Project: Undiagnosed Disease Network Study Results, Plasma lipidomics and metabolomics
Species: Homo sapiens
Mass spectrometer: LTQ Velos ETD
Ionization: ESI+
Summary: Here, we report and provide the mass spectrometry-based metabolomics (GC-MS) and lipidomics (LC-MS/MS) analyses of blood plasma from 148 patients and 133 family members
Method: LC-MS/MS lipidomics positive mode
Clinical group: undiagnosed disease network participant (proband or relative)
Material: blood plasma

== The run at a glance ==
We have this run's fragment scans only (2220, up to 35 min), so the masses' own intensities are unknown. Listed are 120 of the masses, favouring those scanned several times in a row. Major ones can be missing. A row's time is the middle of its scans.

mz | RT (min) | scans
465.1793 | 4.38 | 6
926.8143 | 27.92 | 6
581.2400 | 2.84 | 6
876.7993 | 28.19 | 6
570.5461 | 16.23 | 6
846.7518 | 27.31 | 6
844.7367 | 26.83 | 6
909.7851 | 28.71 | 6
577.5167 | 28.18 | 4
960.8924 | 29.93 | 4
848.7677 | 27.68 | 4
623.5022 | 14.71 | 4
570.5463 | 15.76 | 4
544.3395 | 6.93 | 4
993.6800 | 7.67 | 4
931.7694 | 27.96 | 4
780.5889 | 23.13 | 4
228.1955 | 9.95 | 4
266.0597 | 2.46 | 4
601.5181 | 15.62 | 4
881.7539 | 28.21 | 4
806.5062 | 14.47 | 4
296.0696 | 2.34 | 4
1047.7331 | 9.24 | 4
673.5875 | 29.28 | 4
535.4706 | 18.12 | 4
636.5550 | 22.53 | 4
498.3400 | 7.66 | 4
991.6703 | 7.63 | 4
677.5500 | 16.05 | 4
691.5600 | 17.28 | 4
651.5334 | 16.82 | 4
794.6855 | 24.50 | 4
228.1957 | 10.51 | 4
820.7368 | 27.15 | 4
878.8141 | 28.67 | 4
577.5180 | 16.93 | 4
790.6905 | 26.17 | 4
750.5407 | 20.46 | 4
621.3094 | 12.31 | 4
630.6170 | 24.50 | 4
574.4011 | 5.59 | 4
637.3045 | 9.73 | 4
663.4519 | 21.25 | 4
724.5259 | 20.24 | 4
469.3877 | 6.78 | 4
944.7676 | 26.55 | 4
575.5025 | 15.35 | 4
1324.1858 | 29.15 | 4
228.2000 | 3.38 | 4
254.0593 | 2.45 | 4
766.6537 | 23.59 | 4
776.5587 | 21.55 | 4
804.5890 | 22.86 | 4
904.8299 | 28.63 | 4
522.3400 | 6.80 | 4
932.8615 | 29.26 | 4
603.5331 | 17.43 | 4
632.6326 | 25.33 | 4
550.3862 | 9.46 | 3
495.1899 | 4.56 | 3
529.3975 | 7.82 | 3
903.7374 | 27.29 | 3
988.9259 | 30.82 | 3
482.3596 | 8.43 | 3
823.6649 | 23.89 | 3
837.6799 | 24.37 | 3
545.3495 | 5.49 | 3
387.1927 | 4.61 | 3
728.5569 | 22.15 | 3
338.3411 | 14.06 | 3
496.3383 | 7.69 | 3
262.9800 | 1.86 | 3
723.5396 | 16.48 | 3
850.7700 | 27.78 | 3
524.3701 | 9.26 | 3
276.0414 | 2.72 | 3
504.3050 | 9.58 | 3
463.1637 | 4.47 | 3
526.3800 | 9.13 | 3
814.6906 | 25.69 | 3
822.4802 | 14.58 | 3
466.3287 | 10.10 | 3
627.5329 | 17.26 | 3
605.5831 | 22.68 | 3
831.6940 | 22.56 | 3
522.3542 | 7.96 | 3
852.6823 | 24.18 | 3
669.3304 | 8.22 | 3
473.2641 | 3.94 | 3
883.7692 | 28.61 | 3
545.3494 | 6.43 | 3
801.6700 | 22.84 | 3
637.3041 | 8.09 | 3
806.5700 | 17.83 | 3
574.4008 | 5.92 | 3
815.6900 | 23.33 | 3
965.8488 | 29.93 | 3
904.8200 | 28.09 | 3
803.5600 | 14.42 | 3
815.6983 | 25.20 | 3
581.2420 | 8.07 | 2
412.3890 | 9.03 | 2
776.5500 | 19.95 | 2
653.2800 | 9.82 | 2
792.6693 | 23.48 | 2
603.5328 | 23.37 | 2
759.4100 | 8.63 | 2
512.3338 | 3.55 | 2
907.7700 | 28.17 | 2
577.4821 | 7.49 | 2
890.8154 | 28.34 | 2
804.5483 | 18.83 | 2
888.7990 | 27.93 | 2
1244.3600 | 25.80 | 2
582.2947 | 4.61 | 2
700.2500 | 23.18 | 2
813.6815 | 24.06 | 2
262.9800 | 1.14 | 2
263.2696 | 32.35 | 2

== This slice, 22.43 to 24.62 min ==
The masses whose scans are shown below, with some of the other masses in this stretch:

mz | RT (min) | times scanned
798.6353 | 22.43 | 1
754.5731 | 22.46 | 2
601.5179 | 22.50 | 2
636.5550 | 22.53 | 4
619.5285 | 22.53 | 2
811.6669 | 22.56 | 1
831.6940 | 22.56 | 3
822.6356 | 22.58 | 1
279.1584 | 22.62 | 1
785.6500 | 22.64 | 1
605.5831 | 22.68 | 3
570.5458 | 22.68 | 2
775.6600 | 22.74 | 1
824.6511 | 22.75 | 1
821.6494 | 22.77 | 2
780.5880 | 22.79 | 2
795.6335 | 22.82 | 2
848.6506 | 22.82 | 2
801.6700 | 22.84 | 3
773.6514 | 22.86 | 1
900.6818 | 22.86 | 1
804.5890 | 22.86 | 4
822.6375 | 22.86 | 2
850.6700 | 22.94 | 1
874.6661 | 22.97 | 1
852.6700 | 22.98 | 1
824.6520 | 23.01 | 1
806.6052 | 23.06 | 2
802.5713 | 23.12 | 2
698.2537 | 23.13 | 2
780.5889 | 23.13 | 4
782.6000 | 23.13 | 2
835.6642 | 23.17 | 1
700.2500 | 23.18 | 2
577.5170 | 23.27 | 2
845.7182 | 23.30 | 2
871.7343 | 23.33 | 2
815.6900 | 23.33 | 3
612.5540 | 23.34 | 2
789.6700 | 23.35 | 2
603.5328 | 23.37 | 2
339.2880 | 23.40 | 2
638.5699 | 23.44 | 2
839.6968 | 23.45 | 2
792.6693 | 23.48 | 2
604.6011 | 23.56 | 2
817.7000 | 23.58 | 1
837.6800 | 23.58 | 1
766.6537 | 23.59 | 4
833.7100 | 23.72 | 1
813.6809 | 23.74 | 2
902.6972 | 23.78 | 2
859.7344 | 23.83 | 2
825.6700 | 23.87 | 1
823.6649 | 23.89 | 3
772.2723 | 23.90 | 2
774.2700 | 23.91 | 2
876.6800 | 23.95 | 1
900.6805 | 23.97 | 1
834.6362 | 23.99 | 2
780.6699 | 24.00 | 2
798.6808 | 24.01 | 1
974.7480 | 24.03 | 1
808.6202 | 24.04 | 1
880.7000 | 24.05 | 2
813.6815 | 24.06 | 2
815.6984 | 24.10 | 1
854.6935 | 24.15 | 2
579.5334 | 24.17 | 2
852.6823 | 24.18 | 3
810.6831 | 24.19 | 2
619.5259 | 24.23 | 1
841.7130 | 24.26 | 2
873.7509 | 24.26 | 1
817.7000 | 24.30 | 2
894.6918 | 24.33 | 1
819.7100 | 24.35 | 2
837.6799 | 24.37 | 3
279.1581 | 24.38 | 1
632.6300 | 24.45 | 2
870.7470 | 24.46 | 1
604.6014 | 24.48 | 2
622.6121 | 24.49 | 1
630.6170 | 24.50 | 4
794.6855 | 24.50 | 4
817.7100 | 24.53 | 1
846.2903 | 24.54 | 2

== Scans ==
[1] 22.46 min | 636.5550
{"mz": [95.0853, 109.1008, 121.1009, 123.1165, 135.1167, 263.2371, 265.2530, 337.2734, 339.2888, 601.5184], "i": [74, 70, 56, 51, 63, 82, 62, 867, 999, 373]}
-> Lipid: DG 18:1_18:2 (C39H70O5, [M+NH4]+).
Peak formulas, by exact mass: 601.5184: C39H69O4+ loss of H2O + NH3; 339.2888: C21H39O3+; 337.2734: C21H37O3+; 265.2530: C18H33O+; 263.2371: C18H31O+; 135.1167: C10H15+; 123.1165: C9H15+; 121.1009: C9H13+; 109.1008: C8H13+; 95.0853: C7H11+

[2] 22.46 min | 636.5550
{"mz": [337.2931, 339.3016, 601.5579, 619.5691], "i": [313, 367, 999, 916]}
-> Likely inorganic or metal-containing ion.

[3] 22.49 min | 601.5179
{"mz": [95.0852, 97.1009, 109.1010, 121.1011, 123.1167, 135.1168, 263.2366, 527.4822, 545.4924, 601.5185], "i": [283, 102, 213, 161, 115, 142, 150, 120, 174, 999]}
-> Elutes with scan 1, and the two masses fit one molecule, C39H70O5, as [M+NH4]+ there and [M+H-H2O]+ here. That would make the ion C39H69O4+.
Peak formulas, by exact mass: 601.5185: C39H69O4+ precursor; 545.4924: C36H65O3+ loss of C3H4O; 527.4822: C36H63O2+ loss of C3H6O2; 263.2366: C18H31O+; 135.1168: C10H15+; 123.1167: C9H15+; 121.1011: C9H13+; 109.1010: C8H13+; 97.1009: C7H13+; 95.0852: C7H11+

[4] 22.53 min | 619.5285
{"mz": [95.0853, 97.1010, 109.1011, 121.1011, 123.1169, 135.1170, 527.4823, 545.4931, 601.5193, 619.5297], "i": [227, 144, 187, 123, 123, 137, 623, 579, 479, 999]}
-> Appears at about the same time as scan 1, and the two masses fit one molecule, C39H70O5, as [M+NH4]+ there and [M+H]+ here. That would make the ion C39H71O5+.
Peak formulas, by exact mass: 619.5297: C39H71O5+ precursor; 601.5193: C39H69O4+ loss of H2O; 545.4931: C36H65O3+ loss of C3H6O2; 527.4823: C36H63O2+ loss of C3H8O3; 135.1170: C10H15+; 123.1169: C9H15+; 121.1011: C9H13+; 109.1011: C8H13+; 97.1010: C7H13+; 95.0853: C7H11+

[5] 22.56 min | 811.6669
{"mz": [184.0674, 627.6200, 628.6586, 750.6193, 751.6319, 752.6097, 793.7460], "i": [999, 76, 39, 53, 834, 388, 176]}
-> Best ion formula, uncertain: C47H92N2O6P+. A better scan would help confirm this.

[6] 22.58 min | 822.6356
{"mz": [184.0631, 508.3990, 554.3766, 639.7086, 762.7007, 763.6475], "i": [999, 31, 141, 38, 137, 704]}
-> Best ion formula, uncertain: C48H89NO7P+. A better scan would help confirm this.

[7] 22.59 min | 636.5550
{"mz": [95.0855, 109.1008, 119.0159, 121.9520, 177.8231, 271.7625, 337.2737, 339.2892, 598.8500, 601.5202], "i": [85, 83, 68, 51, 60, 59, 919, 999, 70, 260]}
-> [M+NH4]+ of DG 18:1_18:2, C39H70O5 (rule-based lipid annotation). Chain lengths come from the fragments; sn-positions and double-bond positions are open.
Peak formulas, by exact mass: 601.5202: C39H69O4+ loss of H2O + NH3; 339.2892: C21H39O3+; 337.2737: C21H37O3+; 109.1008: C8H13+; 95.0855: C7H11+

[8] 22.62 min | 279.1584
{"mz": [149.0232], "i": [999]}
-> Ion C16H23O4+, likely [M+H]+ of C16H22O4; structure open. Likely class: Benzene and substituted derivatives.
Ranked candidates for C16H22O4 [M+H]+: Diisobutyl phthalate, CC(C)COC(=O)c1ccccc1C(=O)OCC(C)C: 0.29; Dibutyl phthalate, CCCCOC(=O)c1ccccc1C(=O)OCCCC: 0.08; Octyl hydrogen phthalate, CCCCCCCCOC(=O)c1ccccc1C(=O)O: 0.06; none of these: 0.57
Peak formulas, by exact mass: 149.0232: C8H5O3+

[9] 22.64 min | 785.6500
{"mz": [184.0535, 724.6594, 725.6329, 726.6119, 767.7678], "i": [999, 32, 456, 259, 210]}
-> Best ion formula, uncertain: C45H90N2O6P+.

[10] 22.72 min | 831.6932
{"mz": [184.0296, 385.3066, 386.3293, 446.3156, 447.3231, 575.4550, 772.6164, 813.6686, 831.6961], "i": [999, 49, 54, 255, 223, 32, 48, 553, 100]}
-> Best ion formula, uncertain: C47H96N2O7P+. A better scan would help confirm this.

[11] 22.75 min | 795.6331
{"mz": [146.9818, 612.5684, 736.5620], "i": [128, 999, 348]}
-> Ion C44H89N2NaO6P+, likely [M+Na]+ of C44H89N2O6P; structure open. Likely class: Sphingolipids.
Peak formulas, by exact mass: 736.5620: C41H80NNaO6P+ loss of C3H9N; 146.9818: C2H5NaO4P+

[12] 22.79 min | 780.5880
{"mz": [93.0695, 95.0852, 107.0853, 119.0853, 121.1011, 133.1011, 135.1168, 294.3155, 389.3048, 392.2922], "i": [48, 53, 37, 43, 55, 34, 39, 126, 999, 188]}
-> Composition C45H83NO7P+; not identified further. Likely class: Glycerophospholipids.
Peak formulas, by exact mass: 392.2922: C20H43NO4P+; 389.3048: C25H41O3+; 294.3155: C20H40N+; 121.1011: C9H13+; 119.0853: C9H11+; 95.0852: C7H11+; 93.0695: C7H9+

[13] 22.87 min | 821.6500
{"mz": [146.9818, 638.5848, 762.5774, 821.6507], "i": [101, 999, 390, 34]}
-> Ion C46H91N2NaO6P+, likely [M+Na]+ of C46H91N2O6P; structure open. Likely class: Sphingolipids.
Peak formulas, by exact mass: 821.6507: C46H91N2NaO6P+ precursor; 762.5774: C43H82NNaO6P+ loss of C3H9N; 146.9818: C2H5NaO4P+

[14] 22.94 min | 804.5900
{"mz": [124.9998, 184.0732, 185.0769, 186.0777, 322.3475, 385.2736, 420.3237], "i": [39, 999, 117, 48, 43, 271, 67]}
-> Composition C47H83NO7P+; not identified further. Likely class: Glycerophospholipids.
Peak formulas, by exact mass: 420.3237: C22H47NO4P+; 385.2736: C25H37O3+; 322.3475: C22H44N+; 184.0732: C5H15NO4P+

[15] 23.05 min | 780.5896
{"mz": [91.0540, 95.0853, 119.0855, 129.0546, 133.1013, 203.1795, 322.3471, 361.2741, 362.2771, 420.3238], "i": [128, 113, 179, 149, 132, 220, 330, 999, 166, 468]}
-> Composition C45H83NO7P+; not identified further. Likely class: Glycerophospholipids.
Peak formulas, by exact mass: 420.3238: C22H47NO4P+; 361.2741: C23H37O3+; 322.3471: C22H44N+; 203.1795: C15H23+; 133.1013: C10H13+; 129.0546: C6H9O3+; 119.0855: C9H11+; 95.0853: C7H11+; 91.0540: C7H7+

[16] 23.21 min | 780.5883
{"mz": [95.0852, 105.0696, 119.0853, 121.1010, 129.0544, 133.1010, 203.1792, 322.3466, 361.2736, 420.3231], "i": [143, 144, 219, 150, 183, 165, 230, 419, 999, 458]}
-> Composition C45H83NO7P+; not identified further. Likely class: Glycerophospholipids.
Peak formulas, by exact mass: 420.3231: C22H47NO4P+; 361.2736: C23H37O3+; 322.3466: C22H44N+; 203.1792: C15H23+; 133.1010: C10H13+; 129.0544: C6H9O3+; 121.1010: C9H13+; 119.0853: C9H11+; 105.0696: C8H9+; 95.0852: C7H11+

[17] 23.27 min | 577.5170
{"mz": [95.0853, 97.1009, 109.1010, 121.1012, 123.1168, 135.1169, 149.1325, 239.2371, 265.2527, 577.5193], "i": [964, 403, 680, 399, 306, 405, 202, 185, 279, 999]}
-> Composition C37H69O4+; not identified further. Likely class: Glycerolipids.
Peak formulas, by exact mass: 577.5193: C37H69O4+ precursor; 265.2527: C18H33O+; 239.2371: C16H31O+; 149.1325: C11H17+; 135.1169: C10H15+; 123.1168: C9H15+; 121.1012: C9H13+; 109.1010: C8H13+; 97.1009: C7H13+; 95.0853: C7H11+

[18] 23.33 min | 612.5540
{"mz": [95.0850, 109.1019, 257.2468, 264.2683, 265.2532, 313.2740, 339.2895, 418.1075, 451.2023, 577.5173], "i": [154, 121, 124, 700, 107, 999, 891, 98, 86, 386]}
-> Composition C37H74NO5+; not identified further. Likely class: Glycerolipids.
Peak formulas, by exact mass: 577.5173: C37H69O4+ loss of H2O + NH3; 339.2895: C21H39O3+; 313.2740: C19H37O3+; 265.2532: C18H33O+; 264.2683: C18H34N+; 257.2468: C16H33O2+; 109.1019: C8H13+; 95.0850: C7H11+

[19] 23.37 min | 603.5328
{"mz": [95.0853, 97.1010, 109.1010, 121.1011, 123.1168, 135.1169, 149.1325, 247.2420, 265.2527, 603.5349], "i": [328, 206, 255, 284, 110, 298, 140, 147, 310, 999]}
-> Composition C39H71O4+; not identified further. Likely class: Glycerolipids.
Peak formulas, by exact mass: 603.5349: C39H71O4+ precursor; 265.2527: C18H33O+; 247.2420: C18H31+; 149.1325: C11H17+; 135.1169: C10H15+; 123.1168: C9H15+; 121.1011: C9H13+; 109.1010: C8H13+; 97.1010: C7H13+; 95.0853: C7H11+

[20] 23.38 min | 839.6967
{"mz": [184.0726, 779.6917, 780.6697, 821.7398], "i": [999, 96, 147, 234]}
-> SM 44:3;O2, C49H95N2O6P, [M+H]+; sphingomyelin by its class-specific fragments. Only the total of carbons and double bonds is known.
Peak formulas, by exact mass: 184.0726: C5H15NO4P+

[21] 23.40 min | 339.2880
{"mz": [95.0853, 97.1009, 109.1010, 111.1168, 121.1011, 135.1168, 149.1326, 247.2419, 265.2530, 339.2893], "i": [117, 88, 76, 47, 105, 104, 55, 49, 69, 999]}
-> Composition C21H39O3+; not identified further.
Peak formulas, by exact mass: 339.2893: C21H39O3+ precursor; 265.2530: C18H33O+ loss of C3H6O2; 247.2419: C18H31+ loss of C3H8O3; 149.1326: C11H17+; 135.1168: C10H15+; 121.1011: C9H13+; 111.1168: C8H15+; 109.1010: C8H13+; 97.1009: C7H13+; 95.0853: C7H11+

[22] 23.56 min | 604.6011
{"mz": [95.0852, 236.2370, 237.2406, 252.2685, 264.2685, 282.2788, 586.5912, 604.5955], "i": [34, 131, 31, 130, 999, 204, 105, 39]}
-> Level 3: Cer 18:1;O2/22:0 | C40H79NO3 | [M+H-H2O]+.
Peak formulas, by exact mass: 604.5955: C40H78NO2+ precursor; 586.5912: C40H76NO+ loss of H2O; 282.2788: C18H36NO+; 264.2685: C18H34N+; 252.2685: C17H34N+; 236.2370: C16H30N+

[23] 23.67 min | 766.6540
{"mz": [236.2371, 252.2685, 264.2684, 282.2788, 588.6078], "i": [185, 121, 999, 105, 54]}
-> Ion C46H88NO7+, likely [M+H-H2O]+ of C46H89NO8; structure open.
Peak formulas, by exact mass: 588.6078: C40H78NO+; 282.2788: C18H36NO+; 264.2684: C18H34N+; 252.2685: C17H34N+; 236.2371: C16H30N+

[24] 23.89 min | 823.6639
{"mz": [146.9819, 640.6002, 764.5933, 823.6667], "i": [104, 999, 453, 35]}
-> Ion C46H93N2NaO6P+, likely [M+Na]+ of C46H93N2O6P; structure open. Likely class: Sphingolipids.
Peak formulas, by exact mass: 823.6667: C46H93N2NaO6P+ precursor; 764.5933: C43H84NNaO6P+ loss of C3H9N; 146.9819: C2H5NaO4P+

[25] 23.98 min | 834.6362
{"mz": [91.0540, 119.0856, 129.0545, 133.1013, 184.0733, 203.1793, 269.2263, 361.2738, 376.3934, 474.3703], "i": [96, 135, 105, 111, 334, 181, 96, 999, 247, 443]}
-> Composition C49H89NO7P+; not identified further. Likely class: Glycerophospholipids.
Peak formulas, by exact mass: 474.3703: C26H53NO4P+; 376.3934: C26H50N+; 361.2738: C23H37O3+; 269.2263: C20H29+; 203.1793: C15H23+; 184.0733: C5H15NO4P+; 133.1013: C10H13+; 129.0545: C6H9O3+; 119.0856: C9H11+; 91.0540: C7H7+

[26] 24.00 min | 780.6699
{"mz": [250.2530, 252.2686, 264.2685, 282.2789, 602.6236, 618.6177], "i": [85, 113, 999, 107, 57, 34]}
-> Ion C47H90NO7+, likely [M+H-H2O]+ of C47H91NO8; structure open. Likely class: Sphingolipids.
Peak formulas, by exact mass: 602.6236: C41H80NO+; 282.2789: C18H36NO+; 264.2685: C18H34N+; 252.2686: C17H34N+; 250.2530: C17H32N+

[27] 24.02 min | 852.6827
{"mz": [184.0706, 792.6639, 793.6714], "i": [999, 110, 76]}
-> Best ion formula, uncertain: C50H95NO7P+.

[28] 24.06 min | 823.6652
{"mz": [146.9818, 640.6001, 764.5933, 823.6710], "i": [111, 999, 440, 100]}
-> Ion C46H93N2NaO6P+, likely [M+Na]+ of C46H93N2O6P; structure open. Likely class: Sphingolipids.
Peak formulas, by exact mass: 823.6710: C46H93N2NaO6P+ precursor; 764.5933: C43H84NNaO6P+ loss of C3H9N; 146.9818: C2H5NaO4P+

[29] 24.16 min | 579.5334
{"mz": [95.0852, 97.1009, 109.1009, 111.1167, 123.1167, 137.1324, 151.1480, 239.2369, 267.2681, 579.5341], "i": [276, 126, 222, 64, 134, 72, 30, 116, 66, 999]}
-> Composition C37H71O4+; not identified further. Likely class: Glycerolipids.
Peak formulas, by exact mass: 579.5341: C37H71O4+ precursor; 267.2681: C18H35O+; 239.2369: C16H31O+; 151.1480: C11H19+; 137.1324: C10H17+; 123.1167: C9H15+; 111.1167: C8H15+; 109.1009: C8H13+; 97.1009: C7H13+; 95.0852: C7H11+

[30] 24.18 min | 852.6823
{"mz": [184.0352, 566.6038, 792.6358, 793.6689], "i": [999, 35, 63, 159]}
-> Composition C50H95NO7P+; not identified further. A better scan would help confirm this.

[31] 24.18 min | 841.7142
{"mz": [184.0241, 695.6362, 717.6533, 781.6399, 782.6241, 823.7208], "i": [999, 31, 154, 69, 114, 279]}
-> Best ion formula, uncertain: C49H98N2O6P+. A better scan would help confirm this.

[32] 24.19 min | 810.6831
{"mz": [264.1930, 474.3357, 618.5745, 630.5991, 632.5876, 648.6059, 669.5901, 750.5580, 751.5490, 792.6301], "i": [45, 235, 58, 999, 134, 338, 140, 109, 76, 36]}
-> Ion C48H92NO8+, likely [M+H]+ of C48H91NO8; structure open. Likely class: Sphingolipids. A better scan would help confirm this.
Peak formulas, by exact mass: 648.6059: C45H78NO+; 632.5876: C45H76O+•; 630.5991: C45H76N+

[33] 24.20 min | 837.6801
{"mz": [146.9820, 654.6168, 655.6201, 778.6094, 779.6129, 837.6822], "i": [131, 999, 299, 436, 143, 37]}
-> Ion C47H95N2NaO6P+, likely [M+Na]+ of C47H95N2O6P; structure open. Likely class: Sphingolipids.
Peak formulas, by exact mass: 837.6822: C47H95N2NaO6P+ precursor; 778.6094: C44H86NNaO6P+ loss of C3H9N; 146.9820: C2H5NaO4P+

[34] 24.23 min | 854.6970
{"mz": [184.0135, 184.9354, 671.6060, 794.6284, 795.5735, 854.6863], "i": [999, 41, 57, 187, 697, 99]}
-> Best ion formula, uncertain: C50H97NO7P+. A better scan would help confirm this.

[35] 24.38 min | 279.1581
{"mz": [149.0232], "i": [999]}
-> Ion C16H23O4+, likely [M+H]+ of C16H22O4; structure open. Likely class: Benzene and substituted derivatives.
Peak formulas, by exact mass: 149.0232: C8H5O3+

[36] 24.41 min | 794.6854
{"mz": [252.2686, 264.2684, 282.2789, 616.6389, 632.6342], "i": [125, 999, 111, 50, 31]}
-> Ion C48H92NO7+, likely [M+H-H2O]+ of C48H93NO8; structure open. Likely class: Sphingolipids.
Peak formulas, by exact mass: 616.6389: C42H82NO+; 282.2789: C18H36NO+; 264.2684: C18H34N+; 252.2686: C17H34N+

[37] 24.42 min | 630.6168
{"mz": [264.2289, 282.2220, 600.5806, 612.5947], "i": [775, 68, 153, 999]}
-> Best ion formula, uncertain: C42H80NO2+. A better scan would help confirm this. Some main peaks are unassigned, so the spectrum may be mixed.

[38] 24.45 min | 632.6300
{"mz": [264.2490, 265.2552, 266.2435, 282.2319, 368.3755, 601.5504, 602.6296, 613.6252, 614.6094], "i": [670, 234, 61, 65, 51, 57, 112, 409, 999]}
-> Composition C42H82NO2+; not identified further. A better scan would help confirm this. Some main peaks are unassigned, so the spectrum may be mixed.

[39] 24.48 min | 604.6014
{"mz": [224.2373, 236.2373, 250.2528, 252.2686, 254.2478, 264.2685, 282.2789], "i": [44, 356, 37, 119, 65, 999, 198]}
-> [M+H-H2O]+ of Cer 40:1;O2, C40H79NO3 (rule-based lipid annotation).
Peak formulas, by exact mass: 282.2789: C18H36NO+; 264.2685: C18H34N+; 254.2478: C16H32NO+; 252.2686: C17H34N+; 236.2373: C16H30N+; 224.2373: C15H30N+

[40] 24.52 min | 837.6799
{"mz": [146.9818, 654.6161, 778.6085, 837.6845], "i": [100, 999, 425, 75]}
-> Likely the lipid SM 42:1;O2 (C47H95N2O6P, [M+Na]+).
Peak formulas, by exact mass: 837.6845: C47H95N2NaO6P+ precursor; 778.6085: C44H86NNaO6P+ loss of C3H9N; 146.9818: C2H5NaO4P+

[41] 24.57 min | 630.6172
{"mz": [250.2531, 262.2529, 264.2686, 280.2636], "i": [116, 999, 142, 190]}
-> Composition C42H80NO2+; not identified further. Likely class: Fatty Acyls.
Peak formulas, by exact mass: 280.2636: C18H34NO+; 264.2686: C18H34N+; 262.2529: C18H32N+; 250.2531: C17H32N+

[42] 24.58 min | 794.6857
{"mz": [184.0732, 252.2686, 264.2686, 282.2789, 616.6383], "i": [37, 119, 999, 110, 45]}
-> Ion C48H92NO7+, likely [M+H-H2O]+ of C48H93NO8; structure open. Likely class: Sphingolipids.
Peak formulas, by exact mass: 616.6383: C42H82NO+; 282.2789: C18H36NO+; 264.2686: C18H34N+; 252.2686: C17H34N+

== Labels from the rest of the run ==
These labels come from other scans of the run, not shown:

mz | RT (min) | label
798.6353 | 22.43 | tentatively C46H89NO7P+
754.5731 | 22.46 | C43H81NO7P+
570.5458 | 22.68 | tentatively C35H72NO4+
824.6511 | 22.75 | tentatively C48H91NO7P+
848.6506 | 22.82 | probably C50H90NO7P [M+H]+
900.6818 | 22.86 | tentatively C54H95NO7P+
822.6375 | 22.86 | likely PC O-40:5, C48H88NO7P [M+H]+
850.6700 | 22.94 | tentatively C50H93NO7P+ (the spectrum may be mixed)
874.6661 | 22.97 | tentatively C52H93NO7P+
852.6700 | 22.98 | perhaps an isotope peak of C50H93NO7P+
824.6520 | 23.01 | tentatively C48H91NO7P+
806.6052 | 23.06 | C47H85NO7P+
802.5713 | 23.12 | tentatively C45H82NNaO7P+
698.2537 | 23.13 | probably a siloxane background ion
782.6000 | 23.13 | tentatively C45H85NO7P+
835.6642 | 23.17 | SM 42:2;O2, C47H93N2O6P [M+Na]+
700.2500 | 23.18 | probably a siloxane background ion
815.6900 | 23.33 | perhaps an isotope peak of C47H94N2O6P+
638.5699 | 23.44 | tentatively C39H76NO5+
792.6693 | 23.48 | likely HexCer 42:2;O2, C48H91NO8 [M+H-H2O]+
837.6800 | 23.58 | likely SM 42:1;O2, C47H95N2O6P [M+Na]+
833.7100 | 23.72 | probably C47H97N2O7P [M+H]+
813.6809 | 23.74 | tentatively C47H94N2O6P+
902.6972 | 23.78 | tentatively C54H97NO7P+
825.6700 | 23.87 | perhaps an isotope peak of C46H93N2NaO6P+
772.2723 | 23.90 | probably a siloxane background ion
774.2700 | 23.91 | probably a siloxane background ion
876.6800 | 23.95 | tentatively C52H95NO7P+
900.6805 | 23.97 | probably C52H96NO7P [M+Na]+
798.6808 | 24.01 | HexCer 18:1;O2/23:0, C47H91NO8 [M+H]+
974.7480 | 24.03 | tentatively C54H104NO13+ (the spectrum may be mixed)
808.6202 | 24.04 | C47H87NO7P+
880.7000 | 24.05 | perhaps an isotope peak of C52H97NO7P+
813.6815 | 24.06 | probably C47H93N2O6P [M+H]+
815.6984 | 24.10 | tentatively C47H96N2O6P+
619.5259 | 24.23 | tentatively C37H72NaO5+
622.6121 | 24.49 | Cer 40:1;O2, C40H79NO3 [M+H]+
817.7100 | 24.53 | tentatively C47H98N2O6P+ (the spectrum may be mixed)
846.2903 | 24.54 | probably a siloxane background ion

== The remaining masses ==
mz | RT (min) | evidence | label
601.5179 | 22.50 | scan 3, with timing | probably [M+H-H2O]+ of the molecule that gives 636.5550 (DG 18:1_18:2)
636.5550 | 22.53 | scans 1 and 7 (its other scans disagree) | DG 18:1_18:2, C39H70O5 [M+NH4]+
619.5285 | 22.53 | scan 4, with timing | probably [M+H]+ of the molecule that gives 636.5550 (DG 18:1_18:2)
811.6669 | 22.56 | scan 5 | tentatively C47H92N2O6P+
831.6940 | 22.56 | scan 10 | tentatively C47H96N2O7P+
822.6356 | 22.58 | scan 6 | tentatively C48H89NO7P+
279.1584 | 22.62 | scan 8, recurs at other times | probably C16H22O4 [M+H]+ (perhaps background, or a peak's tail)
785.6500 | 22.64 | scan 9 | tentatively C45H90N2O6P+
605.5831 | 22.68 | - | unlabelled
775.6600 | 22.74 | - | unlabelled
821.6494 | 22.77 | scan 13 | probably C46H91N2O6P [M+Na]+
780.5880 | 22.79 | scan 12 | C45H83NO7P+
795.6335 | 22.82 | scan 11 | probably C44H89N2O6P [M+Na]+
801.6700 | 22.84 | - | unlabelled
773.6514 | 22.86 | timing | probably [M+H]+ of the molecule that gives 795.6335 (C44H89N2O6P)
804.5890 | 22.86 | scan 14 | C47H83NO7P+
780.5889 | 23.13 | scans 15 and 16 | C45H83NO7P+
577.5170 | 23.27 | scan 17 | C37H69O4+
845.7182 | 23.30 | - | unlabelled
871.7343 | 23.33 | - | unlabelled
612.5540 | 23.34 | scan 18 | C37H74NO5+
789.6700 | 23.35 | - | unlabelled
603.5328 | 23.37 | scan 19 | C39H71O4+
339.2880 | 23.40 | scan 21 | C21H39O3+
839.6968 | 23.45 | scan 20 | SM 44:3;O2, C49H95N2O6P [M+H]+
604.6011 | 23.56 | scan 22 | Cer 18:1;O2/22:0, C40H79NO3 [M+H-H2O]+
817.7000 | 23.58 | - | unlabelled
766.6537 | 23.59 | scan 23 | probably C46H89NO8 [M+H-H2O]+
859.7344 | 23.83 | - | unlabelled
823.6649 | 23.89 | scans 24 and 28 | probably C46H93N2O6P [M+Na]+
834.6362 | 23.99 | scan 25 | C49H89NO7P+
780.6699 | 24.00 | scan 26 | probably C47H91NO8 [M+H-H2O]+
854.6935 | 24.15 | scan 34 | tentatively C50H97NO7P+
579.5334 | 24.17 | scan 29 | C37H71O4+
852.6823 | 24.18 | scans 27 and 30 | tentatively C50H95NO7P+
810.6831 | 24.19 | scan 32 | probably C48H91NO8 [M+H]+
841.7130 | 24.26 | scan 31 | tentatively C49H98N2O6P+
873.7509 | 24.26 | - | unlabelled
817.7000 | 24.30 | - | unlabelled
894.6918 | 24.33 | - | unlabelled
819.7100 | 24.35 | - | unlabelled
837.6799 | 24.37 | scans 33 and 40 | likely SM 42:1;O2, C47H95N2O6P [M+Na]+
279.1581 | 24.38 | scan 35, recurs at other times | probably C16H22O4 [M+H]+ (perhaps background, or a peak's tail)
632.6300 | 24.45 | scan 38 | probably C42H82NO2+ (the spectrum may be mixed)
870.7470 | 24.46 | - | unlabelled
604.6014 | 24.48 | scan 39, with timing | probably [M+H-H2O]+ of the molecule that gives 622.6121 (Cer 40:1;O2)
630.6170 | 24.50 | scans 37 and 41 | tentatively C42H80NO2+ (the spectrum may be mixed)
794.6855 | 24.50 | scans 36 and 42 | probably C48H93NO8 [M+H-H2O]+

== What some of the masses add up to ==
- At 22.53 min, 3 masses probably come from one molecule, DG 18:1_18:2 (C39H70O5): 636.5550 [M+NH4]+, 619.5285 [M+H]+ and 601.5179 [M+H-H2O]+.
- At 22.82 min, 2 masses probably come from one molecule, C44H89N2O6P: 795.6335 [M+Na]+ and 773.6514 [M+H]+.
- At 24.49 min, 2 masses probably come from one molecule, Cer 40:1;O2 (C40H79NO3): 622.6121 [M+H]+ and 604.6014 [M+H-H2O]+.